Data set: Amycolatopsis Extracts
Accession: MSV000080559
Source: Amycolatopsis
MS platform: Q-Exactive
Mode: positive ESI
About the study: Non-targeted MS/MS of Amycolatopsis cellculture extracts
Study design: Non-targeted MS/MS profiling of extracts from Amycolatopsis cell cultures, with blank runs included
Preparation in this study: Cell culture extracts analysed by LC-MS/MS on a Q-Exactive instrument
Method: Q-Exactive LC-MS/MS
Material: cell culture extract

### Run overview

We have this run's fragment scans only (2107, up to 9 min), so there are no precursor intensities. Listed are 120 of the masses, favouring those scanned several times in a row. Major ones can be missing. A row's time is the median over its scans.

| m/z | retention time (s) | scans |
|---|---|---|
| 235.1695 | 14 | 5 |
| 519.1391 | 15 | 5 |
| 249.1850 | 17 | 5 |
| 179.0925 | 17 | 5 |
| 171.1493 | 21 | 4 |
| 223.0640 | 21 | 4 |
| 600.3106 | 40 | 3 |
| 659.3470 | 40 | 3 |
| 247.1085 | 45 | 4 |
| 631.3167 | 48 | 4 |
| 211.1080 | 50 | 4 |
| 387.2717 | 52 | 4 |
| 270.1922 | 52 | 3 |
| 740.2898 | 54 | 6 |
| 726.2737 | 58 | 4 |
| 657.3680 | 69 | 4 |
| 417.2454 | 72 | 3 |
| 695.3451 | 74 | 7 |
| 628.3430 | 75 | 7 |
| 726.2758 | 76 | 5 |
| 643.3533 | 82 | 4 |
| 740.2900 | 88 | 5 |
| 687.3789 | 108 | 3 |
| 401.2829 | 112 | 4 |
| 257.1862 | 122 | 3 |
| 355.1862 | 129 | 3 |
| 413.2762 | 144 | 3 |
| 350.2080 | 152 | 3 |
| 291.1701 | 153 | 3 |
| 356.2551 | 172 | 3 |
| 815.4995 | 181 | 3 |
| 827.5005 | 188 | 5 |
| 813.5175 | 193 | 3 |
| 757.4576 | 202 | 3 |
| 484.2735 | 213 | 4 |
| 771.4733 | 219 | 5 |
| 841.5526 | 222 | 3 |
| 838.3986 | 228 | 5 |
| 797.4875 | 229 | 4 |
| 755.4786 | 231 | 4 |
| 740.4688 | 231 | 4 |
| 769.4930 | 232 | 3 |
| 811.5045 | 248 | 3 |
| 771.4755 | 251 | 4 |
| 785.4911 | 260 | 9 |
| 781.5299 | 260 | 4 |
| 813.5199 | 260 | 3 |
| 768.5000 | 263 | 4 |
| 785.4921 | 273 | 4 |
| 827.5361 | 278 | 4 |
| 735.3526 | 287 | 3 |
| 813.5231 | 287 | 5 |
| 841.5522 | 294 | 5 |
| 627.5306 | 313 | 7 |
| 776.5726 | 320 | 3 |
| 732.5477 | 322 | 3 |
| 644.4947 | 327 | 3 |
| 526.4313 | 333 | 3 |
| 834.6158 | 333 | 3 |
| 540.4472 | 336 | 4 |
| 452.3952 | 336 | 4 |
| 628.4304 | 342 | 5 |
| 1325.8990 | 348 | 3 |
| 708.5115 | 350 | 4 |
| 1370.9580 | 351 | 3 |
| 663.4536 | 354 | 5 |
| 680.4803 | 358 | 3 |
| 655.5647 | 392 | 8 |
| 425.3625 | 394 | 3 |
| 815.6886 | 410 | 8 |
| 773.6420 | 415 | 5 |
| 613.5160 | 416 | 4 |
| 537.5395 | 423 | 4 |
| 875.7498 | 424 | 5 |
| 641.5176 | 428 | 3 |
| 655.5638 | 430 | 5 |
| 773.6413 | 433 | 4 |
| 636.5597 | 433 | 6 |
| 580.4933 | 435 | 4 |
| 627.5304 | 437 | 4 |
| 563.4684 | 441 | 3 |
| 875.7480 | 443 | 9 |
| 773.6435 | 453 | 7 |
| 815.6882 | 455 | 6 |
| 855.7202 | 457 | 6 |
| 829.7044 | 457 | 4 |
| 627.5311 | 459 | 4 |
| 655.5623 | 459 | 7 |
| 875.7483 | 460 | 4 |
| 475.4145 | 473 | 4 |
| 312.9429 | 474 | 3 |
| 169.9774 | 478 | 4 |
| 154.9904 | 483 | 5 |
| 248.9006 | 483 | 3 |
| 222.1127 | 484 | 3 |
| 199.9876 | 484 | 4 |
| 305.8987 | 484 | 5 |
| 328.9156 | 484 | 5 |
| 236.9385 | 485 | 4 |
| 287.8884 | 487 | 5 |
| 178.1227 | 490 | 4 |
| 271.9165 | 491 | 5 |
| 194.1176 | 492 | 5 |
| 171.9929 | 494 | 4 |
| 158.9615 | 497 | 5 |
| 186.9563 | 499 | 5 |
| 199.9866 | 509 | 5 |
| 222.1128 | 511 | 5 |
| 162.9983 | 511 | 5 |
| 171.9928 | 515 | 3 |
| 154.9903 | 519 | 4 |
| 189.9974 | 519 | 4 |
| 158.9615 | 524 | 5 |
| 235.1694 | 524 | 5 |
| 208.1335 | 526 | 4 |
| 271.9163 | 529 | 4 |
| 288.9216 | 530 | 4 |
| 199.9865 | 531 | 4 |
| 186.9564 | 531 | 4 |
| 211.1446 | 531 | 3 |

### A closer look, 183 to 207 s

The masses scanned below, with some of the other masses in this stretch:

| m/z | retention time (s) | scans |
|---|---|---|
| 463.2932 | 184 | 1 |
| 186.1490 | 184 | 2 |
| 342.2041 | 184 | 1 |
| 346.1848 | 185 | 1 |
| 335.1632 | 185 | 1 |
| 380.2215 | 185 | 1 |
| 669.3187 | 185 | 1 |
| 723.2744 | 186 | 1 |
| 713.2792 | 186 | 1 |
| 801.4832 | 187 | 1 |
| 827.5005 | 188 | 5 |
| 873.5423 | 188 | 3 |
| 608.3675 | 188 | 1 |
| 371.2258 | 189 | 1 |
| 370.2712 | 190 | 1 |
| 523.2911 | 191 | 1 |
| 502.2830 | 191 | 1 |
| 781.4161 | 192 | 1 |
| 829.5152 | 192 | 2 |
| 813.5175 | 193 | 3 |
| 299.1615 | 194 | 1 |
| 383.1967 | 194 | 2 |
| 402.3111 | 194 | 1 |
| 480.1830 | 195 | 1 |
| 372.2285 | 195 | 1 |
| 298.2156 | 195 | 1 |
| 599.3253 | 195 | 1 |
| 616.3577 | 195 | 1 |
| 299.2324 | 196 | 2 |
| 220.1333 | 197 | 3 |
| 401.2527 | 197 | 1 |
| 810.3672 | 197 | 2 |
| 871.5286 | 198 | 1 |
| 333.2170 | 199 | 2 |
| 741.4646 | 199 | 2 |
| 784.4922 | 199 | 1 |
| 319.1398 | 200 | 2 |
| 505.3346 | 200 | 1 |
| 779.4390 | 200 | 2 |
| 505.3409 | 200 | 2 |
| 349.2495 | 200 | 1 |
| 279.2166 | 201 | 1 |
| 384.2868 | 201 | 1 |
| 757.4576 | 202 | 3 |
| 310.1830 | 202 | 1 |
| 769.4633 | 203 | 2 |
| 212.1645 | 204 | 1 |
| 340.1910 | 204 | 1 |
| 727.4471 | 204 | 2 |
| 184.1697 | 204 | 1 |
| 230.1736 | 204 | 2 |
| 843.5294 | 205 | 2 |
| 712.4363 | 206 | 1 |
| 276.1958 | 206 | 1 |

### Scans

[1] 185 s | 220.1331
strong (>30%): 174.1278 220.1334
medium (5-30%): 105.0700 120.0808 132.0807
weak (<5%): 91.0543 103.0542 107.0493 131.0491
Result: The ion is C13H18NO2+. Likely class: Carboxylic acids and derivatives.
Ranked candidates for C13H19NO3 [M+H-H2O]+: 2-(2-hydroxybutylamino)-3-phenylpropanoic acid, CCC(O)CNC(Cc1ccccc1)C(=O)O (21%) | not listed (79%)
Peak assignments: 91.0543 = C7H7+ | 105.0700 = C8H9+ | 120.0808 = C8H10N+ | 131.0491 = C9H7O+ loss of C4H11NO | 132.0807 = C9H10N+ loss of C4H8O2 | 174.1278 = C12H16N+ loss of CH2O2 | 220.1334 = C13H18NO2+ (precursor)

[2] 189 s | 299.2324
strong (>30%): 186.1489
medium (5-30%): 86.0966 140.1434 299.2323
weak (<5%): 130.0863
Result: C16H31N2O3+ fits the precursor's mass; [M+H]+ of C16H30N2O3. Structure not assigned.
Peak assignments: 86.0966 = C5H12N+ | 130.0863 = C6H12NO2+ | 140.1434 = C9H18N+ | 186.1489 = C10H20NO2+ | 299.2323 = C16H31N2O3+ (precursor)

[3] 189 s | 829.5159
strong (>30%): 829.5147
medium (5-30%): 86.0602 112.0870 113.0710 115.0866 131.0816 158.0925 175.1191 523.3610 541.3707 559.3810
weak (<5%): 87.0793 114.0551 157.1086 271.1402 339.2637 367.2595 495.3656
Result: By mass alone: 131.0816 C5H11N2O2+, 115.0866 C5H11N2O+, 114.0551 C5H8NO2+, 113.0710 C5H9N2O+, 86.0602 C4H8NO+.

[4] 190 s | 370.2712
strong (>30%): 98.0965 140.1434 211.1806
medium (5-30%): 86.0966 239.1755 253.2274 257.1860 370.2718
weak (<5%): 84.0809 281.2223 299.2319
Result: Tentative composition C19H36N3O4+. A better scan would help confirm this.
Peak assignments: 86.0966 = C5H12N+ | 98.0965 = C6H12N+ | 140.1434 = C9H18N+ | 211.1806 = C12H23N2O+ | 239.1755 = C13H23N2O2+ | 253.2274 = C15H29N2O+ | 257.1860 = C13H25N2O3+ | 281.2223 = C16H29N2O2+ loss of C3H7NO2 | 370.2718 = C19H36N3O4+ (precursor)

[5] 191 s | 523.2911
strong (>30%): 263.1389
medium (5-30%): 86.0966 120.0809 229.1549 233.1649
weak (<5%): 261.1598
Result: The ion is C29H39N4O5+.
Peak assignments: 86.0966 = C5H12N+ | 120.0809 = C8H10N+ | 229.1549 = C11H21N2O3+ | 233.1649 = C14H21N2O+ | 263.1389 = C14H19N2O3+

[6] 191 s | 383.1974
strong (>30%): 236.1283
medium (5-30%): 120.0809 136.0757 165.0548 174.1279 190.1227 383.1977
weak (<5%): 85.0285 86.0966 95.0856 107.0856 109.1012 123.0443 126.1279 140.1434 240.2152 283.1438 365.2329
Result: Tentative composition C22H27N2O4+.
Peak assignments: 86.0966 = C5H12N+ | 95.0856 = C7H11+ | 120.0809 = C8H10N+ | 136.0757 = C8H10NO+ | 165.0548 = C9H9O3+ | 174.1279 = C12H16N+ | 190.1227 = C12H16NO+ | 236.1283 = C13H18NO3+ | 383.1977 = C22H27N2O4+ (precursor)

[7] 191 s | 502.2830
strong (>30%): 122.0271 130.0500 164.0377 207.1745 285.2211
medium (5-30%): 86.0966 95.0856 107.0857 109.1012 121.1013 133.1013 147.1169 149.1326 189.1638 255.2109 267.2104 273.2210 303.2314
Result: C25H44NO7S+; most likely C25H43NO7S as [M+H]+. No structure assigned.
Peak assignments: 86.0966 = C5H12N+ | 95.0856 = C7H11+ | 107.0857 = C8H11+ | 109.1012 = C8H13+ | 121.1013 = C9H13+ | 122.0271 = C3H8NO2S+ | 130.0500 = C5H8NO3+ | 133.1013 = C10H13+ | 147.1169 = C11H15+ | 149.1326 = C11H17+ | 164.0377 = C5H10NO3S+ | 189.1638 = C14H21+ | 207.1745 = C14H23O+ | 255.2109 = C19H27+ | 267.2104 = C20H27+ | 273.2210 = C19H29O+ | 285.2211 = C20H29O+ | 303.2314 = C20H31O2+

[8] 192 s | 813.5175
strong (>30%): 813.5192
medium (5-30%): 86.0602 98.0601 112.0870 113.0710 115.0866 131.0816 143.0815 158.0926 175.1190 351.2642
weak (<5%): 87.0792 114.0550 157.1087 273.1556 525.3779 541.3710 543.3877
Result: Tentative composition C37H69N10O10+.
Peak assignments: 86.0602 = C4H8NO+ | 98.0601 = C5H8NO+ | 112.0870 = C5H10N3+ | 113.0710 = C5H9N2O+ | 114.0550 = C5H8NO2+ | 115.0866 = C5H11N2O+ | 131.0816 = C5H11N2O2+ | 143.0815 = C6H11N2O2+ | 157.1087 = C6H13N4O+ | 158.0926 = C6H12N3O2+ | 175.1190 = C6H15N4O2+ | 351.2642 = C20H35N2O3+ | 813.5192 = C37H69N10O10+ (precursor)

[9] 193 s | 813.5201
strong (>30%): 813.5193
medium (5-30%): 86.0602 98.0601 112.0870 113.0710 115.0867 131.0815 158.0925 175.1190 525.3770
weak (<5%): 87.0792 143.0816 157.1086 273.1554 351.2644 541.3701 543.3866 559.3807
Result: Tentative composition C37H69N10O10+.
Peak assignments: 86.0602 = C4H8NO+ | 98.0601 = C5H8NO+ | 112.0870 = C5H10N3+ | 113.0710 = C5H9N2O+ | 115.0867 = C5H11N2O+ | 131.0815 = C5H11N2O2+ | 143.0816 = C6H11N2O2+ | 157.1086 = C6H13N4O+ | 158.0925 = C6H12N3O2+ | 175.1190 = C6H15N4O2+ | 273.1554 = C11H21N4O4+ | 351.2644 = C20H35N2O3+ | 813.5193 = C37H69N10O10+ (precursor)

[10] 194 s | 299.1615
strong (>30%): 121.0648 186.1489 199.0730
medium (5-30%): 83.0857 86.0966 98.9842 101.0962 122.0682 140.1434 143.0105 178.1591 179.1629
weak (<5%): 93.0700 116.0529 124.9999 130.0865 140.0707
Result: By mass alone: 140.1434 C9H18N+, 86.0966 C5H12N+, 83.0857 C6H11+.

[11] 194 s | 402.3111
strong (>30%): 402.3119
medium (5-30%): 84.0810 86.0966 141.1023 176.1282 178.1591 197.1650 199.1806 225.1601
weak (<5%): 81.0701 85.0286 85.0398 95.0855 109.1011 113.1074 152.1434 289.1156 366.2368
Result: By mass alone: 152.1434 C10H18N+, 113.1074 C6H13N2+, 109.1011 C8H13+, 95.0855 C7H11+, 86.0966 C5H12N+, 85.0398 C3H5N2O+, 85.0286 C4H5O2+, 84.0810 C5H10N+, 81.0701 C6H9+. Often a marker: 86.0966 (leucine or isoleucine immonium), 84.0810 (lysine or pipecolate immonium); isomers are possible. Tentative formulas, best first: C24H40N3O2+ 0.20.

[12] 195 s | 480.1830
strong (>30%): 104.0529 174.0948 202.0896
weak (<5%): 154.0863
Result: Tentative formulas, best first: C27H30NO5S+ 0.27.

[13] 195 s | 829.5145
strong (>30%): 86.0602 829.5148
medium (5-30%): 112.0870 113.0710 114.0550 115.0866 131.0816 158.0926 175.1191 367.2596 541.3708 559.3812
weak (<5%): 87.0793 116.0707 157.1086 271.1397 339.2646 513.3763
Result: By mass alone: 131.0816 C5H11N2O2+, 116.0707 C5H10NO2+, 115.0866 C5H11N2O+, 114.0550 C5H8NO2+, 113.0710 C5H9N2O+, 86.0602 C4H8NO+.

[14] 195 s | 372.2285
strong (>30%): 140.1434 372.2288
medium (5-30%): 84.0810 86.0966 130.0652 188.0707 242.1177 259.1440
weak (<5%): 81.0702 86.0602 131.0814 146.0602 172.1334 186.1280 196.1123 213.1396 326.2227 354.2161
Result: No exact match. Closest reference: Leu-Trp, CC(C)CC(N)C(=O)NC(Cc1c[nH]c2ccccc12)C(=O)O ([M+H]+ 318.1812), shifted by +54.0470 (+C4H6). Likely C21H29N3O3, observed as [M+H]+. The scaffold is a hypothesis.
Peak assignments: 86.0966 = C5H12N+ | 130.0652 = C9H8N+ | 140.1434 = C9H18N+ | 146.0602 = C9H8NO+ | 186.1280 = C13H16N+ | 188.0707 = C11H10NO2+ | 213.1396 = C14H17N2+ | 242.1177 = C15H16NO2+ | 259.1440 = C15H19N2O2+ | 372.2288 = C21H30N3O3+ (precursor)

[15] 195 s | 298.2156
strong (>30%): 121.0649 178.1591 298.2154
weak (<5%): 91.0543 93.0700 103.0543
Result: C20H28NO+; most likely C20H27NO as [M+H]+. No structure assigned. Likely class: Benzene and substituted derivatives.
Ranked candidates for C20H27NO [M+H]+: 4-[2-(6-phenylhexylamino)ethyl]phenol, Oc1ccc(CCNCCCCCCc2ccccc2)cc1 (48%) | not listed (52%)
Peak assignments: 93.0700 = C7H9+ | 121.0649 = C8H9O+ | 178.1591 = C12H20N+ | 298.2154 = C20H28NO+ (precursor)

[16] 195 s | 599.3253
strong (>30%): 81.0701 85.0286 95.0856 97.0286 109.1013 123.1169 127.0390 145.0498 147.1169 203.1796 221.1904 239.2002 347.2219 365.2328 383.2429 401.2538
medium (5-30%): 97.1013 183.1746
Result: By mass alone: 147.1169 C11H15+, 123.1169 C9H15+, 109.1013 C8H13+, 97.1013 C7H13+, 97.0286 C5H5O2+, 95.0856 C7H11+, 85.0286 C4H5O2+, 81.0701 C6H9+.

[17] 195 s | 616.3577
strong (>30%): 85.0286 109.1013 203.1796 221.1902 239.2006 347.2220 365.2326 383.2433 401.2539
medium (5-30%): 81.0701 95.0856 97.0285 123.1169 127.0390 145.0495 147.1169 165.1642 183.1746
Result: C27H54NO14+; most likely C27H50O14 as [M+NH4]+. No structure assigned.
Peak assignments: 81.0701 = C6H9+ | 85.0286 = C4H5O2+ | 95.0856 = C7H11+ | 97.0285 = C5H5O2+ | 109.1013 = C8H13+ | 123.1169 = C9H15+ | 127.0390 = C6H7O3+ | 145.0495 = C6H9O4+ | 147.1169 = C11H15+ | 165.1642 = C12H21+ | 183.1746 = C12H23O+ | 203.1796 = C15H23+ | 221.1902 = C15H25O+ | 239.2006 = C15H27O2+

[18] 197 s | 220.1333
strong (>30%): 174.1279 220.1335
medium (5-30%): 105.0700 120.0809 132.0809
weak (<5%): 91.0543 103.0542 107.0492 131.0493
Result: The ion is C13H18NO2+. Likely class: Carboxylic acids and derivatives.
Peak assignments: 105.0700 = C8H9+ | 120.0809 = C8H10N+ | 131.0493 = C9H7O+ loss of C4H11NO | 132.0809 = C9H10N+ loss of C4H8O2 | 174.1279 = C12H16N+ loss of CH2O2 | 220.1335 = C13H18NO2+ (precursor)

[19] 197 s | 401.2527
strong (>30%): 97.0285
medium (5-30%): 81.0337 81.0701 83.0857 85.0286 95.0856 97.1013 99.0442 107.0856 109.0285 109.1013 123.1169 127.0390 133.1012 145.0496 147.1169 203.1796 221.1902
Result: C21H37O7+; most likely C21H36O7 as [M+H]+. No structure assigned. A better scan would help confirm this.
Peak assignments: 81.0337 = C5H5O+ | 81.0701 = C6H9+ | 83.0857 = C6H11+ | 85.0286 = C4H5O2+ | 95.0856 = C7H11+ | 97.0285 = C5H5O2+ | 97.1013 = C7H13+ | 99.0442 = C5H7O2+ | 107.0856 = C8H11+ | 109.0285 = C6H5O2+ | 109.1013 = C8H13+ | 123.1169 = C9H15+ | 127.0390 = C6H7O3+ | 133.1012 = C10H13+ | 145.0496 = C6H9O4+ | 147.1169 = C11H15+ | 203.1796 = C15H23+ | 221.1902 = C15H25O+

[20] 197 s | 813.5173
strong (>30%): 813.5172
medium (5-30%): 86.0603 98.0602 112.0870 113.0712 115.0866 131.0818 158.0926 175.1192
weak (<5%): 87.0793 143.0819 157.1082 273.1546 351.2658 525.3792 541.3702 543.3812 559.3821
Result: Tentative composition C37H69N10O10+.
Peak assignments: 86.0603 = C4H8NO+ | 98.0602 = C5H8NO+ | 112.0870 = C5H10N3+ | 113.0712 = C5H9N2O+ | 115.0866 = C5H11N2O+ | 131.0818 = C5H11N2O2+ | 143.0819 = C6H11N2O2+ | 157.1082 = C6H13N4O+ | 158.0926 = C6H12N3O2+ | 175.1192 = C6H15N4O2+ | 351.2658 = C20H35N2O3+ | 813.5172 = C37H69N10O10+ (precursor)

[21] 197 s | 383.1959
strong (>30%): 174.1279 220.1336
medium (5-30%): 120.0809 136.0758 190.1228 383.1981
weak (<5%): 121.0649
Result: By mass alone: 174.1279 C12H16N+, 120.0809 C8H10N+. Tentative formulas, best first: C22H27N2O4+ 0.40.

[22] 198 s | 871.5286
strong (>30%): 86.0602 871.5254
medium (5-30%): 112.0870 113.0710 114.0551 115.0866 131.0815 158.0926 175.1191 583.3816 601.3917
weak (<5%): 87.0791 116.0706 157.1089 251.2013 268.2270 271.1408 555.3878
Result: By mass alone: 131.0815 C5H11N2O2+, 116.0706 C5H10NO2+, 115.0866 C5H11N2O+, 114.0551 C5H8NO2+, 113.0710 C5H9N2O+, 86.0602 C4H8NO+.

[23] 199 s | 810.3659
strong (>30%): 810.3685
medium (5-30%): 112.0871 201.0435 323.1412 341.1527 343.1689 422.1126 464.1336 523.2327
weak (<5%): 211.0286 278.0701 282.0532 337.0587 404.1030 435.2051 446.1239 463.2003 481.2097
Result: Not annotated.

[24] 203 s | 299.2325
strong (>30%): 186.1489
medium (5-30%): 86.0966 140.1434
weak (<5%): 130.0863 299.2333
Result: Best formula C16H30N2O3 as [M+H]+; not identified further.
Peak assignments: 86.0966 = C5H12N+ | 130.0863 = C6H12NO2+ | 140.1434 = C9H18N+ | 186.1489 = C10H20NO2+ | 299.2333 = C16H31N2O3+ (precursor)

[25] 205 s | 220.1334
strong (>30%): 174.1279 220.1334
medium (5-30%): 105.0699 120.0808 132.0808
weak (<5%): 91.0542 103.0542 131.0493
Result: The ion is C13H18NO2+. Likely class: Carboxylic acids and derivatives.
Peak assignments: 91.0542 = C7H7+ | 105.0699 = C8H9+ | 120.0808 = C8H10N+ | 131.0493 = C9H7O+ loss of C4H11NO | 132.0808 = C9H10N+ loss of C4H8O2 | 174.1279 = C12H16N+ loss of CH2O2 | 220.1334 = C13H18NO2+ (precursor)

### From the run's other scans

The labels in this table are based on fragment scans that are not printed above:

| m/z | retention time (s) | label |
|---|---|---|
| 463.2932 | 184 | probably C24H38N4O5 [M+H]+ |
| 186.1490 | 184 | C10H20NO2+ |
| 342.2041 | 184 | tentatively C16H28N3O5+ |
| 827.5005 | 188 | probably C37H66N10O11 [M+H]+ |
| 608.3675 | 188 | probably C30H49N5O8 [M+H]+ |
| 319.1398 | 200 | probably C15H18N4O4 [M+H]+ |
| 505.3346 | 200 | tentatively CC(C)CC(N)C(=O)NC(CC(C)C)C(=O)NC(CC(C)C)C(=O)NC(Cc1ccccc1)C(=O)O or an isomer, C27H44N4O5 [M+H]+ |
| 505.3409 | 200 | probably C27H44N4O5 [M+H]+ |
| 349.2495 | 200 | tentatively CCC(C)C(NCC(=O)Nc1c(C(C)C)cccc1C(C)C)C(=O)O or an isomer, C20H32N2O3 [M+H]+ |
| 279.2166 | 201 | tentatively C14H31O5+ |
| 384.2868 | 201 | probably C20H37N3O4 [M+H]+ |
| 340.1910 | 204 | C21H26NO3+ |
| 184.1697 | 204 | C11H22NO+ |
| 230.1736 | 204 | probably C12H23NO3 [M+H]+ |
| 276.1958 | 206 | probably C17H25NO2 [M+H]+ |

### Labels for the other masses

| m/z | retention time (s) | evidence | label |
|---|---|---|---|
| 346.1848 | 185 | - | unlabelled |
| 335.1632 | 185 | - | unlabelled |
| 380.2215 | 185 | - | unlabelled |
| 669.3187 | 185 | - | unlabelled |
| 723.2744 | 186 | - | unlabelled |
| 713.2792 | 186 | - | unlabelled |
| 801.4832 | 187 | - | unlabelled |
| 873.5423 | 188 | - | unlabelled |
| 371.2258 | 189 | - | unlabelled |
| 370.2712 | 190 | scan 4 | tentatively C19H36N3O4+ |
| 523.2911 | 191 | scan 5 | C29H39N4O5+ |
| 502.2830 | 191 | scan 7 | probably C25H43NO7S [M+H]+ |
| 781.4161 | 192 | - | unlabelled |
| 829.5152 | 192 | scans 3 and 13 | unlabelled |
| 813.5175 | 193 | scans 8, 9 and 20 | tentatively C37H69N10O10+ |
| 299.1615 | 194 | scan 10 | unlabelled |
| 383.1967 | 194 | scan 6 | tentatively C22H27N2O4+ |
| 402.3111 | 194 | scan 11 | unlabelled |
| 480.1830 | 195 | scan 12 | unlabelled |
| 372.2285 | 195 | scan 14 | probably C21H29N3O3 [M+H]+ |
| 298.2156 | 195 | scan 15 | probably C20H27NO [M+H]+ |
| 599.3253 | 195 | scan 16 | unlabelled |
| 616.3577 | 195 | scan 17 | probably C27H50O14 [M+NH4]+ |
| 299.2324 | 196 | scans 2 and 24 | probably C16H30N2O3 [M+H]+ |
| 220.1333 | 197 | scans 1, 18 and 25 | C13H18NO2+ |
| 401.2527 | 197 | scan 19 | probably C21H36O7 [M+H]+ |
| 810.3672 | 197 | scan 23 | unlabelled |
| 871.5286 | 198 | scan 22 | unlabelled |
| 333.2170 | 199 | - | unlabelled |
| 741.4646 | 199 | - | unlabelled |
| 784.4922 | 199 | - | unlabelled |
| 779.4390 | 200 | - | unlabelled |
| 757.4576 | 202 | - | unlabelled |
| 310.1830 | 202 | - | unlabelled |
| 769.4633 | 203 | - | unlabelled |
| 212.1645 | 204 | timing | probably [M+H-H2O]+ of the molecule that gives 230.1736 (C12H23NO3) |
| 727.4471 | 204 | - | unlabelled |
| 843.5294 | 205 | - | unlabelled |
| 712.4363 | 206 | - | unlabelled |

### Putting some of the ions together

- At 204 s, 2 masses probably come from one molecule, C12H23NO3: 230.1736 [M+H]+ and 212.1645 [M+H-H2O]+.